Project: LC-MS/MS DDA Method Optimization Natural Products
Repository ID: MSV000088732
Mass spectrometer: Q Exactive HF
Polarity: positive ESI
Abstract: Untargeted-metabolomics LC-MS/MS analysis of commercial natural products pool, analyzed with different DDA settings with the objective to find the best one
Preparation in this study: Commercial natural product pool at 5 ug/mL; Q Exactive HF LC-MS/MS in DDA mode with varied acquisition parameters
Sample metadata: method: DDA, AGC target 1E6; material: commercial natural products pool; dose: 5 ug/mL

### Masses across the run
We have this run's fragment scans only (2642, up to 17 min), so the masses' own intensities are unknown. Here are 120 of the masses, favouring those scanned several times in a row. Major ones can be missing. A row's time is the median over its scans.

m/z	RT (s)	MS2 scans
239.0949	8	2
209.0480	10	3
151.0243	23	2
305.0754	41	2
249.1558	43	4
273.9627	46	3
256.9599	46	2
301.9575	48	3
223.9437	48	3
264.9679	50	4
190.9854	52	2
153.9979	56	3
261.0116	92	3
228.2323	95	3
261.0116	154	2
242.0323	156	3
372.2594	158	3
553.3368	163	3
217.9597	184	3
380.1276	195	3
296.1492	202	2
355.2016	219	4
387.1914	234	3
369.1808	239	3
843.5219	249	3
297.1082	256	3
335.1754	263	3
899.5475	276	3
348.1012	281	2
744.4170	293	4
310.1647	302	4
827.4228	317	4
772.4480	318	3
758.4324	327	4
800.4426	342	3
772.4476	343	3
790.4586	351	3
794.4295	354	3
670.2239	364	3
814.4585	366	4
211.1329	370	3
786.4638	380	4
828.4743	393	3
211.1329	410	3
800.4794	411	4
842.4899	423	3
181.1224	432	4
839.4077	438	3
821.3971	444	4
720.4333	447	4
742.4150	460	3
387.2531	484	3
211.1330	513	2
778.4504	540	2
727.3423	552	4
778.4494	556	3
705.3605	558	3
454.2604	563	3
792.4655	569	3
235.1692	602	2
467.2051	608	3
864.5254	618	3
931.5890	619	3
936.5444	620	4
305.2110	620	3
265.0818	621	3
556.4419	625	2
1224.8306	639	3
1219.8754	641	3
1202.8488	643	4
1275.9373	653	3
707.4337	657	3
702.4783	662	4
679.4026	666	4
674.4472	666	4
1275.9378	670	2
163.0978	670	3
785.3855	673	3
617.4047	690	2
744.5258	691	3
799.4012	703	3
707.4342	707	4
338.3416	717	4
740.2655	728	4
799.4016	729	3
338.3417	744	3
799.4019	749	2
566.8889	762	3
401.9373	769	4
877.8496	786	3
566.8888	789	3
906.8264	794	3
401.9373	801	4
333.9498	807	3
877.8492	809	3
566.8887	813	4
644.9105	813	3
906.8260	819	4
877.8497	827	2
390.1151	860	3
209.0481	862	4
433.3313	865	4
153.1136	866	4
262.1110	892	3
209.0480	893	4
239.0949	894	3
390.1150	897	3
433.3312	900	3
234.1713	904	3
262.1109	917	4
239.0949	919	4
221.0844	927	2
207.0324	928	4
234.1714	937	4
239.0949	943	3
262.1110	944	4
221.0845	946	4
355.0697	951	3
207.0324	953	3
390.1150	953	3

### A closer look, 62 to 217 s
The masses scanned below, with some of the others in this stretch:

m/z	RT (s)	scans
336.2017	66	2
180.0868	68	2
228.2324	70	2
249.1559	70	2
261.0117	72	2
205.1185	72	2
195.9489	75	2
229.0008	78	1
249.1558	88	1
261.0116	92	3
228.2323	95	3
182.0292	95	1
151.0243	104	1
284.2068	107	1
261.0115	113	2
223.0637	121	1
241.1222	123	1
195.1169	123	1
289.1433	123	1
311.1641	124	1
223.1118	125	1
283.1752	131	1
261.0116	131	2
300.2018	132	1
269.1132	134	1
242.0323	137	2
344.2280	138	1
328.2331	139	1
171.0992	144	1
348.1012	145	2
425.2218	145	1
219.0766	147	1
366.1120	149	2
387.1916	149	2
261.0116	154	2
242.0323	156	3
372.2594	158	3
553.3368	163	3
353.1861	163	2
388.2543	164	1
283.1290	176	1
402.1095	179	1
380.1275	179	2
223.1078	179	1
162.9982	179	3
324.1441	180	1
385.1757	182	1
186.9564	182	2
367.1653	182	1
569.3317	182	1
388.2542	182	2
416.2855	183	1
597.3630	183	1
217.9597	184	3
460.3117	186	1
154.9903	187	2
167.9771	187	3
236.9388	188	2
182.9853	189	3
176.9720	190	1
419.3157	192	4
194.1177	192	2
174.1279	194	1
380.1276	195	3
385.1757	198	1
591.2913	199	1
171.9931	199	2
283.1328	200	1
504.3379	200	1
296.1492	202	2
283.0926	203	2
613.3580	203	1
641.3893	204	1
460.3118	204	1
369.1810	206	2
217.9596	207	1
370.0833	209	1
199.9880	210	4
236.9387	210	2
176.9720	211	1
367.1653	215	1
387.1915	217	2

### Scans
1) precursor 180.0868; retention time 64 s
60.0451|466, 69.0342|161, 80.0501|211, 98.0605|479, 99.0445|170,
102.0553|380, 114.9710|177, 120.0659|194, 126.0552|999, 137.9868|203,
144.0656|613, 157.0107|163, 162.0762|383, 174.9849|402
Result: Ion C6H14NO5+, likely [M+H]+ of C6H13NO5; structure open.
Annotated peaks: m/z 162.0762 C6H12NO4+ loss of H2O; m/z 144.0656 C6H10NO3+ loss of 2 H2O; m/z 126.0552 C6H8NO2+ loss of 3 H2O; m/z 120.0659 C4H10NO3+ loss of C2H4O2; m/z 102.0553 C4H8NO2+ loss of C2H6O3; m/z 99.0445 C5H7O2+; m/z 98.0605 C5H8NO+; m/z 80.0501 C5H6N+; m/z 69.0342 C4H5O+; m/z 60.0451 C2H6NO+
Ranked candidates for C6H13NO5 [M+H]+: azepane-2,3,4,5,6-pentol, OC1CNC(O)C(O)C(O)C1O: 0.06; Nojirimycin, OCC1NC(O)C(O)C(O)C1O: 0.04; 5-[(1S)-1,2-dihydroxyethyl]pyrrolidine-2,3,4-triol, OCC(O)C1NC(O)C(O)C1O: 0.04; none of these: 0.86

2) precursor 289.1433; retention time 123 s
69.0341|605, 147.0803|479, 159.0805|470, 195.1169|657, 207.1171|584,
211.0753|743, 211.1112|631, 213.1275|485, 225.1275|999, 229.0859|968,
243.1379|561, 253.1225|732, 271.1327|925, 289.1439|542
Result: Composition C17H21O4+; not identified further.
Annotated peaks: m/z 289.1439 C17H21O4+ (precursor); m/z 271.1327 C17H19O3+ loss of H2O; m/z 253.1225 C17H17O2+ loss of 2 H2O; m/z 243.1379 C16H19O2+ loss of CH2O2; m/z 229.0859 C14H13O3+ loss of C3H8O; m/z 225.1275 C16H17O+ loss of CH2O2 + H2O; m/z 213.1275 C15H17O+ loss of C2H4O3; m/z 211.1112 C15H15O+ loss of C2H6O3; m/z 211.0753 C14H11O2+; m/z 207.1171 C16H15+; m/z 195.1169 C15H15+ loss of C2H6O4; m/z 159.0805 C11H11O+; m/z 147.0803 C10H11O+; m/z 69.0341 C4H5O+

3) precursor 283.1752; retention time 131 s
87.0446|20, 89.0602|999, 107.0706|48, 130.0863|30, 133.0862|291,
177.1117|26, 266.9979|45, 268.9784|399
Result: [M+H]+ of C12H26O7, probably Hexaethylene glycol, OCCOCCOCCOCCOCCOCCO. Class: Organooxygen compounds.
Annotated peaks: m/z 133.0862 C6H13O3+ (*CCOCCOCCO); m/z 107.0706 C4H11O3+ (*OCCOCCO); m/z 89.0602 C4H9O2+ (*CCOCCO)
Ranked candidates for C12H26O7 [M+H]+: Hexaethylene glycol, OCCOCCOCCOCCOCCOCCO: 0.87; none of these: 0.13

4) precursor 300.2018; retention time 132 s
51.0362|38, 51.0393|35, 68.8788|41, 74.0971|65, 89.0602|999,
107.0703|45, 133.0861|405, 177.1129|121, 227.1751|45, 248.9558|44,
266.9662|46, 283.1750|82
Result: Comes out with scan 3, and the two masses fit one molecule, C12H26O7, as [M+H]+ there and [M+NH4]+ here. C12H26O7, seen as [M+NH4]+; assigned to Hexaethylene glycol, OCCOCCOCCOCCOCCOCCO. Class: Organooxygen compounds.
Annotated peaks: m/z 283.1750 C12H27O7+ loss of NH3; m/z 133.0861 C6H13O3+ (*CCOCCOCCO); m/z 107.0703 C4H11O3+ (*OCCOCCO); m/z 89.0602 C4H9O2+ (*CCOCCO)
Ranked candidates for C12H26O7 [M+NH4]+: Hexaethylene glycol, OCCOCCOCCOCCOCCOCCO: 0.91; none of these: 0.09

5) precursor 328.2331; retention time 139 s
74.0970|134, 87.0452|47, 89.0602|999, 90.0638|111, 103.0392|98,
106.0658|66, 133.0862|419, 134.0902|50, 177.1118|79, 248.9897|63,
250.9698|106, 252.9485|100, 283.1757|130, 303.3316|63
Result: Ion C14H34NO7+, likely [M+NH4]+ of C14H30O7; structure open. Class: Organooxygen compounds.
Annotated peaks: m/z 283.1757 C12H27O7+ loss of C2H7N; m/z 177.1118 C8H17O4+; m/z 133.0862 C6H13O3+; m/z 103.0392 C4H7O3+; m/z 89.0602 C4H9O2+
Ranked candidates for C14H30O7 [M+NH4]+: CCOCCOCCOCCOCCOCCOCCO: 0.48; CCC(O)COCCOCCOCCOCCOCCO: 0.03; none of these: 0.49

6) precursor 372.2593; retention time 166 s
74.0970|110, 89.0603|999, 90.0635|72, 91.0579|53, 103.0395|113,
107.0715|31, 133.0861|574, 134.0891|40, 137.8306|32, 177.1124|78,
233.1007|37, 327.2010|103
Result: Ion C16H38NO8+, likely [M+NH4]+ of C16H34O8; structure open. Class: Organooxygen compounds.
Annotated peaks: m/z 327.2010 C14H31O8+ loss of C2H7N; m/z 177.1124 C8H17O4+; m/z 133.0861 C6H13O3+; m/z 103.0395 C4H7O3+; m/z 89.0603 C4H9O2+
Ranked candidates for C16H34O8 [M+NH4]+: CCOCCOCCOCCOCCOCCOCCOCCO: 0.19; CC(C)(C)OOCCOCCOCCOCCOCCOCCO (in silico): 0.09; none of these: 0.72

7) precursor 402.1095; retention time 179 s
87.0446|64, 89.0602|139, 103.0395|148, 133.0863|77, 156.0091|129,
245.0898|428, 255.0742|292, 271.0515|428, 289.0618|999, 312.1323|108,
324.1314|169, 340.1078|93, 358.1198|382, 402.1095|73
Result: Ion formula probably C17H21N3NaO5S+. Class: Carboxylic acids and derivatives.
Annotated peaks: m/z 402.1095 C17H21N3NaO5S+ (precursor); m/z 358.1198 C16H21N3NaO3S+ loss of CO2; m/z 324.1314 C16H19N3NaO3+ loss of CH2O2S; m/z 312.1323 C15H19N3NaO3+ loss of C2H2O2S; m/z 289.0618 C12H14N2NaO3S+; m/z 271.0515 C12H12N2NaO2S+; m/z 255.0742 C12H12N2NaO3+; m/z 245.0898 C11H14N2NaO3+; m/z 103.0395 C4H7O3+; m/z 87.0446 C4H7O2+

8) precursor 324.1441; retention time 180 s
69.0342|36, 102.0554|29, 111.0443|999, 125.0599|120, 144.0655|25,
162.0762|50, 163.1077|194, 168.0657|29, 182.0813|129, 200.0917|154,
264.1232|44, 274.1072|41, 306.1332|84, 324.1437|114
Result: Ion formula probably C16H22NO6+.
Annotated peaks: m/z 324.1437 C16H22NO6+ (precursor); m/z 306.1332 C16H20NO5+ loss of H2O; m/z 274.1072 C15H16NO4+; m/z 264.1232 C14H18NO4+ loss of C2H4O2; m/z 200.0917 C9H14NO4+; m/z 182.0813 C9H12NO3+; m/z 162.0762 C6H12NO4+; m/z 125.0599 C7H9O2+; m/z 111.0443 C6H7O2+

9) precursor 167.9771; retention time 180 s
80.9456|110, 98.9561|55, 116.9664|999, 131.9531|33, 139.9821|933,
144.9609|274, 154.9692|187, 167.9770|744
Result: Reads as inorganic or metal-containing ion.

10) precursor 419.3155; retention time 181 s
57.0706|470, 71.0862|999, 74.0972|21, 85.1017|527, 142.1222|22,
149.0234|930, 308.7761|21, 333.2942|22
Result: Ion C26H43O4+, likely [M+H]+ of C26H42O4; structure open. Class: Benzene and substituted derivatives.
Annotated peaks: m/z 149.0234 C8H5O3+; m/z 85.1017 C6H13+; m/z 71.0862 C5H11+; m/z 57.0706 C4H9+

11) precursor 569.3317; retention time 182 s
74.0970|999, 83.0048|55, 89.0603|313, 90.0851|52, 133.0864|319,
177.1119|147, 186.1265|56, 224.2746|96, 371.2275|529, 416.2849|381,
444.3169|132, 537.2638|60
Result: By mass alone: 133.0864 C6H13O3+, 89.0603 C4H9O2+, 74.0970 C4H12N+. Possible markers: 133.0864 (polyethylene glycol unit), 89.0603 (polyethylene glycol unit). Formula: undetermined. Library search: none.

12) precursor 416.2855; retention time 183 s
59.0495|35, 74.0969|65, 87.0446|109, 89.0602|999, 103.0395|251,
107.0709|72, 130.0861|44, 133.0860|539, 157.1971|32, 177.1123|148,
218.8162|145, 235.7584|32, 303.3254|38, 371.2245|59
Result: Ion C18H42NO9+, likely [M+NH4]+ of C18H38O9; structure open. Class: Organooxygen compounds.
Annotated peaks: m/z 177.1123 C8H17O4+; m/z 133.0860 C6H13O3+; m/z 107.0709 C4H11O3+; m/z 103.0395 C4H7O3+; m/z 89.0602 C4H9O2+; m/z 87.0446 C4H7O2+
Ranked candidates for C18H38O9 [M+NH4]+: 3,6,9,12,15,18,21,24-octaoxahexacosan-1-ol, CCOCCOCCOCCOCCOCCOCCOCCOCCO: 0.41; none of these: 0.59

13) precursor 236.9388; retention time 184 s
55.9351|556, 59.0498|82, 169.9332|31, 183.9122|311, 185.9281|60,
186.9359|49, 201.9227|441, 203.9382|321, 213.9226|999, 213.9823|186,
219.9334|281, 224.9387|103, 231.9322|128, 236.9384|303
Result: Reads as inorganic or metal-containing ion.

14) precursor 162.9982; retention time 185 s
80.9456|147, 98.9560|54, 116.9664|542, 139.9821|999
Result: Reads as inorganic or metal-containing ion.

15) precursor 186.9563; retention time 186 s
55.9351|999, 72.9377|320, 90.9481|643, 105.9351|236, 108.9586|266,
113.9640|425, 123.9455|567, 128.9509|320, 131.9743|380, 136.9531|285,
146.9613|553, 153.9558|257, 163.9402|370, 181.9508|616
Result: Reads as inorganic or metal-containing ion.

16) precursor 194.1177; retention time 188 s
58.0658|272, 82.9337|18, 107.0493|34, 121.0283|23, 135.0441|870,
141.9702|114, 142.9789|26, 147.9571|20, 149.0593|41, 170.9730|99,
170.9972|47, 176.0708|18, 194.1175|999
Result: Ion C11H16NO2+, likely [M+H]+ of C11H15NO2; structure open. This scan alone may not settle the call.
Annotated peaks: m/z 194.1175 C11H16NO2+ (precursor); m/z 149.0593 C9H9O2+ loss of C2H7N; m/z 135.0441 C8H7O2+ loss of C3H9N; m/z 58.0658 C3H8N+

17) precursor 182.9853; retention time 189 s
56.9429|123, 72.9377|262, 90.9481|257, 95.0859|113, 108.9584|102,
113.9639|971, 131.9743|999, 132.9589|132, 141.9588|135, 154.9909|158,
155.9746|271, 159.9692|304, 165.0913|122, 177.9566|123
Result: Reads as inorganic or metal-containing ion.

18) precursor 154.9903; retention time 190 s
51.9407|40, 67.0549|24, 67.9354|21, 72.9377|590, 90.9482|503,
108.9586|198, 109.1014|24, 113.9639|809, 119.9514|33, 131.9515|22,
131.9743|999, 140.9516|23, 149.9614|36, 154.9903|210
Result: Reads as inorganic or metal-containing ion.

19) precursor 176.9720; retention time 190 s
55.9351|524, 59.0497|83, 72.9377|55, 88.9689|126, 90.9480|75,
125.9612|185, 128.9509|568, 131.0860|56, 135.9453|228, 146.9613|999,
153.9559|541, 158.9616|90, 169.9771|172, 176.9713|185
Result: Reads as inorganic or metal-containing ion.

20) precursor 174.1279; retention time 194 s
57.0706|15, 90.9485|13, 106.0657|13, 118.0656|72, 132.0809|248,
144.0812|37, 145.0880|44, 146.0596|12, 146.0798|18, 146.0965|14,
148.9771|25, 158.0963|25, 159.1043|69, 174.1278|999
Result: [M+H]+ of C12H15N; probably 2,2,4-Trimethyl-1,2-dihydroquinoline, CC1=CC(C)(C)Nc2ccccc21 or a near isomer. Class: Quinolines and derivatives.
Annotated peaks: m/z 174.1278 C12H16N+ (precursor); m/z 159.1043 C11H13N+•; m/z 158.0963 C11H12N+ loss of CH4; m/z 146.0965 C10H12N+ loss of C2H4; m/z 145.0880 C10H11N+•; m/z 144.0812 C10H10N+ loss of C2H6; m/z 132.0809 C9H10N+ loss of C3H6; m/z 118.0656 C8H8N+ loss of C4H8; m/z 106.0657 C7H8N+ loss of C5H8; m/z 57.0706 C4H9+
Ranked candidates for C12H15N [M+H]+: 2,2,4-Trimethyl-1,2-dihydroquinoline, CC1=CC(C)(C)Nc2ccccc21: 0.43; none of these: 0.57

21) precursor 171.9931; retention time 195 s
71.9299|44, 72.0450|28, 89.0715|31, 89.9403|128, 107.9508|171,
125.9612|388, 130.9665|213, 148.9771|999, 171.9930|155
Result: Reads as inorganic or metal-containing ion.

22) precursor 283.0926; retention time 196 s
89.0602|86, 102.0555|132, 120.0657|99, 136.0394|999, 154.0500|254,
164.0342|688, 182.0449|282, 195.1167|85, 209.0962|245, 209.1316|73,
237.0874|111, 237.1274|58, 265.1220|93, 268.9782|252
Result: [M+H]+ of C12H14N2O6; a weak lead is N-(3-formamido-2-hydroxybenzoyl)-l-threonine, CC(O)C(NC(=O)c1cccc(NC=O)c1O)C(=O)O or something close to it. Class: Benzene and substituted derivatives.
Annotated peaks: m/z 237.0874 C11H13N2O4+ loss of CH2O2; m/z 182.0449 C8H8NO4+; m/z 164.0342 C8H6NO3+; m/z 154.0500 C7H8NO3+; m/z 136.0394 C7H6NO2+; m/z 120.0657 C4H10NO3+; m/z 102.0555 C4H8NO2+; m/z 89.0602 C4H9O2+
Ranked candidates for C12H14N2O6 [M+H]+: N-(3-formamido-2-hydroxybenzoyl)-l-threonine, CC(O)C(NC(=O)c1cccc(NC=O)c1O)C(=O)O: 0.36; COC(=O)C(CO)NC(=O)c1cccc(NC=O)c1O: 0.05; CC(OC(=O)c1cccc(NC=O)c1O)C(N)C(=O)O (in silico): 0.04; none of these: 0.55

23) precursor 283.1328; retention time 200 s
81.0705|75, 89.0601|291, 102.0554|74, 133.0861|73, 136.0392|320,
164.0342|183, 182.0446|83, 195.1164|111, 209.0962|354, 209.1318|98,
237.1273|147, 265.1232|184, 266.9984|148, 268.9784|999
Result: Ion C18H19O3+, likely [M+H]+ of C18H18O3; structure open. Some main peaks are unassigned, so the spectrum may be mixed.

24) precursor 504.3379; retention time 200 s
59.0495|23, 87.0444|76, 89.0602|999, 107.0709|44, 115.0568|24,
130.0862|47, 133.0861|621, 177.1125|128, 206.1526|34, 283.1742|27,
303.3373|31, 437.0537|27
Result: [M+NH4]+ of C22H46O11; best candidate, uncertain: CCOCCOCCOCCOCCOCCOCCOCCOCCOCCOCCO. Class: Organooxygen compounds.
Annotated peaks: m/z 177.1125 C8H17O4+; m/z 133.0861 C6H13O3+; m/z 107.0709 C4H11O3+; m/z 89.0602 C4H9O2+; m/z 87.0444 C4H7O2+
Ranked candidates for C22H46O11 [M+NH4]+: CCOCCOCCOCCOCCOCCOCCOCCOCCOCCOCCO: 0.62; OCCOCCOCCOCCOCCCCOCCOCCOCCOCCOCCO: 0.03; none of these: 0.35

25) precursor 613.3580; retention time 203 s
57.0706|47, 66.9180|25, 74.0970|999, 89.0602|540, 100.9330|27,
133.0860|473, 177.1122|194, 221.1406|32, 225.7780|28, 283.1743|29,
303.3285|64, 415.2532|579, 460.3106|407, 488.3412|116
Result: By mass alone: 133.0860 C6H13O3+, 89.0602 C4H9O2+. Possible markers: 133.0860 (polyethylene glycol unit), 89.0602 (polyethylene glycol unit). Formula: undetermined. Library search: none.

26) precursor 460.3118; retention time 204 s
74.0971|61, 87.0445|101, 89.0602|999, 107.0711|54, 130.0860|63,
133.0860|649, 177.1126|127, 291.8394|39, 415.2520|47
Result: Ion formula probably C20H46NO10+.
Annotated peaks: m/z 177.1126 C8H17O4+; m/z 133.0860 C6H13O3+; m/z 107.0711 C4H11O3+; m/z 89.0602 C4H9O2+; m/z 87.0445 C4H7O2+
Ranked candidates for C20H42O10 [M+NH4]+: CC(C)(C)OOCCOCCOCCOCCOCCOCCOCCOCCO (in silico): 0.10; PEG-10EO, CCOCCOCCOCCOCCOCCOCCOCCOCCOCCO: 0.04; none of these: 0.86

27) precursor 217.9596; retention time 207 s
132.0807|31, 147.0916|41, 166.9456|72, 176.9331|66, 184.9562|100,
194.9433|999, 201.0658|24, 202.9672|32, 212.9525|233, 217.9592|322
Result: Reads as inorganic or metal-containing ion.

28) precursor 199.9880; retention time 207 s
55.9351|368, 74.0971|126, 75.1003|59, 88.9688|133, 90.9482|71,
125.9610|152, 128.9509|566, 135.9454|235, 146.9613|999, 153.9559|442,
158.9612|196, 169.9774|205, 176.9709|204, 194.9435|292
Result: Reads as inorganic or metal-containing ion.

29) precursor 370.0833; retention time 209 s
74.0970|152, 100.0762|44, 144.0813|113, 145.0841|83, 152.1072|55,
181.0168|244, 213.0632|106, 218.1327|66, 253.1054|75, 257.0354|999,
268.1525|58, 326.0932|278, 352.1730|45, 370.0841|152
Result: Ion C16H17N3NaO4S+, likely [M+Na]+ of C16H17N3O4S; structure open.
Annotated peaks: m/z 370.0841 C16H17N3NaO4S+ (precursor); m/z 326.0932 C15H17N3NaO2S+ loss of CO2; m/z 257.0354 C11H10N2NaO2S+; m/z 213.0632 C10H10N2NaO2+; m/z 152.1072 C9H14NO+; m/z 144.0813 C10H10N+; m/z 100.0762 C5H10NO+; m/z 74.0970 C4H12N+
Ranked candidates for C16H17N3O4S [M+Na]+: CC1=C(C(=O)O)NC(C2NC(=O)C(c3ccccc3)NC2=O)SC1: 0.07; CC1=C(C(=O)O)N2C(=O)C(NC(=O)CNc3ccccc3)C2SC1: 0.05; none of these: 0.88

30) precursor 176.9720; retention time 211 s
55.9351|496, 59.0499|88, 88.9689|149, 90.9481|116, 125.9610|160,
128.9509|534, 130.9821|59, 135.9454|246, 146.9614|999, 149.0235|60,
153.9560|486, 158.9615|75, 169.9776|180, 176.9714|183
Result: Reads as inorganic or metal-containing ion.

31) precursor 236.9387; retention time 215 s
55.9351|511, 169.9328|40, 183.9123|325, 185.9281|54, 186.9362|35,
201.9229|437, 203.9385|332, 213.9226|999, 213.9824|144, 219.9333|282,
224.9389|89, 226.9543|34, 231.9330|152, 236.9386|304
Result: Reads as inorganic or metal-containing ion.

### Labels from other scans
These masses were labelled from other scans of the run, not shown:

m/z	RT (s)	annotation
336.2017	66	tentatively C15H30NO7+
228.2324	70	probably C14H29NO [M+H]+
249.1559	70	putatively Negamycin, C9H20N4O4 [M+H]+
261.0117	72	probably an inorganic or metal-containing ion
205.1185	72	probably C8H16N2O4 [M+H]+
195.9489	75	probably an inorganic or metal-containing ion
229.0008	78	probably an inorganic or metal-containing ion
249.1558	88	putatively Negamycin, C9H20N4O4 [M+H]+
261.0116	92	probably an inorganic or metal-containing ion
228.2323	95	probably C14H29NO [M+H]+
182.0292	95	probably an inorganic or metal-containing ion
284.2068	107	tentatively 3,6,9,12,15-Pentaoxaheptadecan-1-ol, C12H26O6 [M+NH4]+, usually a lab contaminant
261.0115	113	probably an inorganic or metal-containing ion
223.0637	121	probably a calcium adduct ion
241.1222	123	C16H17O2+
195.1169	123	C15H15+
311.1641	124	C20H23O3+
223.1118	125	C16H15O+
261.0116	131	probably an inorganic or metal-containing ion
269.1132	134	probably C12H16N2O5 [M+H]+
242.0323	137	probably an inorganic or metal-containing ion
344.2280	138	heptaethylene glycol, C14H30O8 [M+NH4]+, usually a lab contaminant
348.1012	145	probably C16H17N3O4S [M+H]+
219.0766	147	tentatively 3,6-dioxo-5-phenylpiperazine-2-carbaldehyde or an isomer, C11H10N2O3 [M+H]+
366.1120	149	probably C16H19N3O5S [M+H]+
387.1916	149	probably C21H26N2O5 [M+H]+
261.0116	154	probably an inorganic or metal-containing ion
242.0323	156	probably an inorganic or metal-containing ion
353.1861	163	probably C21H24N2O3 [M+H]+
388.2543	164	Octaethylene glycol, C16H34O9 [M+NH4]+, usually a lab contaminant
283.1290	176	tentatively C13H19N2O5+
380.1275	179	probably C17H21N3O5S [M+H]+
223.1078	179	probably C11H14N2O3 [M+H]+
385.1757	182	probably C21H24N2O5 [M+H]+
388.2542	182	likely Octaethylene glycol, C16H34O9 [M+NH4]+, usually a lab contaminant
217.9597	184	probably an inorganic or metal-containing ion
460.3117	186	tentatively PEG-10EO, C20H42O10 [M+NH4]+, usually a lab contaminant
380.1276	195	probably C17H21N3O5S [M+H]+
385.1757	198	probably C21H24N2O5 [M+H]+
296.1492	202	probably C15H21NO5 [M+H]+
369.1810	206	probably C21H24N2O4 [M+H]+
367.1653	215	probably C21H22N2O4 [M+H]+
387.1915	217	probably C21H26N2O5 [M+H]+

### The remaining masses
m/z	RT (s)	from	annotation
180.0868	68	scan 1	probably C6H13NO5 [M+H]+
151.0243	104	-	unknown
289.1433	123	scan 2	C17H21O4+
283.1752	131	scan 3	likely Hexaethylene glycol, C12H26O7 [M+H]+, usually a lab contaminant
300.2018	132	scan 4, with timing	probably [M+NH4]+ of the molecule that gives 283.1752 (likely Hexaethylene glycol), usually a lab contaminant
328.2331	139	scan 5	probably C14H30O7 [M+NH4]+, in a PEG-type series, so probably a contaminant
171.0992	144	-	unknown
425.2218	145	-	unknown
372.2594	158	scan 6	probably C16H34O8 [M+NH4]+, in a PEG-type series, so probably a contaminant
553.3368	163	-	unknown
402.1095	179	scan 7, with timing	probably [M+Na]+ of the molecule that gives 380.1275 (C17H21N3O5S)
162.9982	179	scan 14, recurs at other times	probably an inorganic or metal-containing ion (perhaps background, or a peak's tail)
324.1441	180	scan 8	tentatively C16H22NO6+
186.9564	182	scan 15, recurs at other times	probably an inorganic or metal-containing ion (perhaps background, or a peak's tail)
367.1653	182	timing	probably [M+H-H2O]+ of the molecule that gives 385.1757 (C21H24N2O5)
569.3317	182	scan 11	unknown
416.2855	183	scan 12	probably C18H38O9 [M+NH4]+, in a PEG-type series, so probably a contaminant
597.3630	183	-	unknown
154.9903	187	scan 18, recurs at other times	probably an inorganic or metal-containing ion (perhaps background, or a peak's tail)
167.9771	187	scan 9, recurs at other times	probably an inorganic or metal-containing ion (perhaps background, or a peak's tail)
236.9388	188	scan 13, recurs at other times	probably an inorganic or metal-containing ion (perhaps background, or a peak's tail)
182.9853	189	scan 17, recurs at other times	probably an inorganic or metal-containing ion (perhaps background, or a peak's tail)
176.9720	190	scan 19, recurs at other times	probably an inorganic or metal-containing ion (perhaps background, or a peak's tail)
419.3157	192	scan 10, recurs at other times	probably C26H42O4 [M+H]+ (perhaps background, or a peak's tail)
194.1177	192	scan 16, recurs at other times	probably C11H15NO2 [M+H]+ (perhaps background, or a peak's tail)
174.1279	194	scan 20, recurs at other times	likely 2,2,4-Trimethyl-1,2-dihydroquinoline or an isomer, C12H15N [M+H]+, usually a lab contaminant (perhaps background, or a peak's tail)
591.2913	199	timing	probably [2M+H]+ of the molecule that gives 296.1492 (C15H21NO5)
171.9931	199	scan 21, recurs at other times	probably an inorganic or metal-containing ion (perhaps background, or a peak's tail)
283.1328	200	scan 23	probably C18H18O3 [M+H]+ (the spectrum may be mixed)
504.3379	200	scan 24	tentatively CCOCCOCCOCCOCCOCCOCCOCCOCCOCCOCCO, C22H46O11 [M+NH4]+, usually a lab contaminant
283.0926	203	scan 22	tentatively N-(3-formamido-2-hydroxybenzoyl)-l-threonine or an isomer, C12H14N2O6 [M+H]+
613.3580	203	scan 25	unknown
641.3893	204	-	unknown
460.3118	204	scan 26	tentatively C20H46NO10+, in a PEG-type series, so probably a contaminant
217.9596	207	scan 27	probably an inorganic or metal-containing ion
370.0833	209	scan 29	probably C16H17N3O4S [M+Na]+
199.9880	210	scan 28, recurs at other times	probably an inorganic or metal-containing ion (perhaps background, or a peak's tail)
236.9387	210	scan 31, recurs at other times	probably an inorganic or metal-containing ion (perhaps background, or a peak's tail)
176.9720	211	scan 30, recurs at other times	probably an inorganic or metal-containing ion (perhaps background, or a peak's tail)

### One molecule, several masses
- At 131 s, 2 masses probably come from one molecule, likely Hexaethylene glycol (C12H26O7), usually a lab contaminant: 283.1752 [M+H]+ and 300.2018 [M+NH4]+.
- At 179 s, 2 masses probably come from one molecule, C17H21N3O5S: 380.1275 [M+H]+ and 402.1095 [M+Na]+.
- At 182 s, 2 masses probably come from one molecule, C21H24N2O5: 385.1757 [M+H]+ and 367.1653 [M+H-H2O]+.
- At 202 s, 2 masses probably come from one molecule, C15H21NO5: 296.1492 [M+H]+ and 591.2913 [2M+H]+.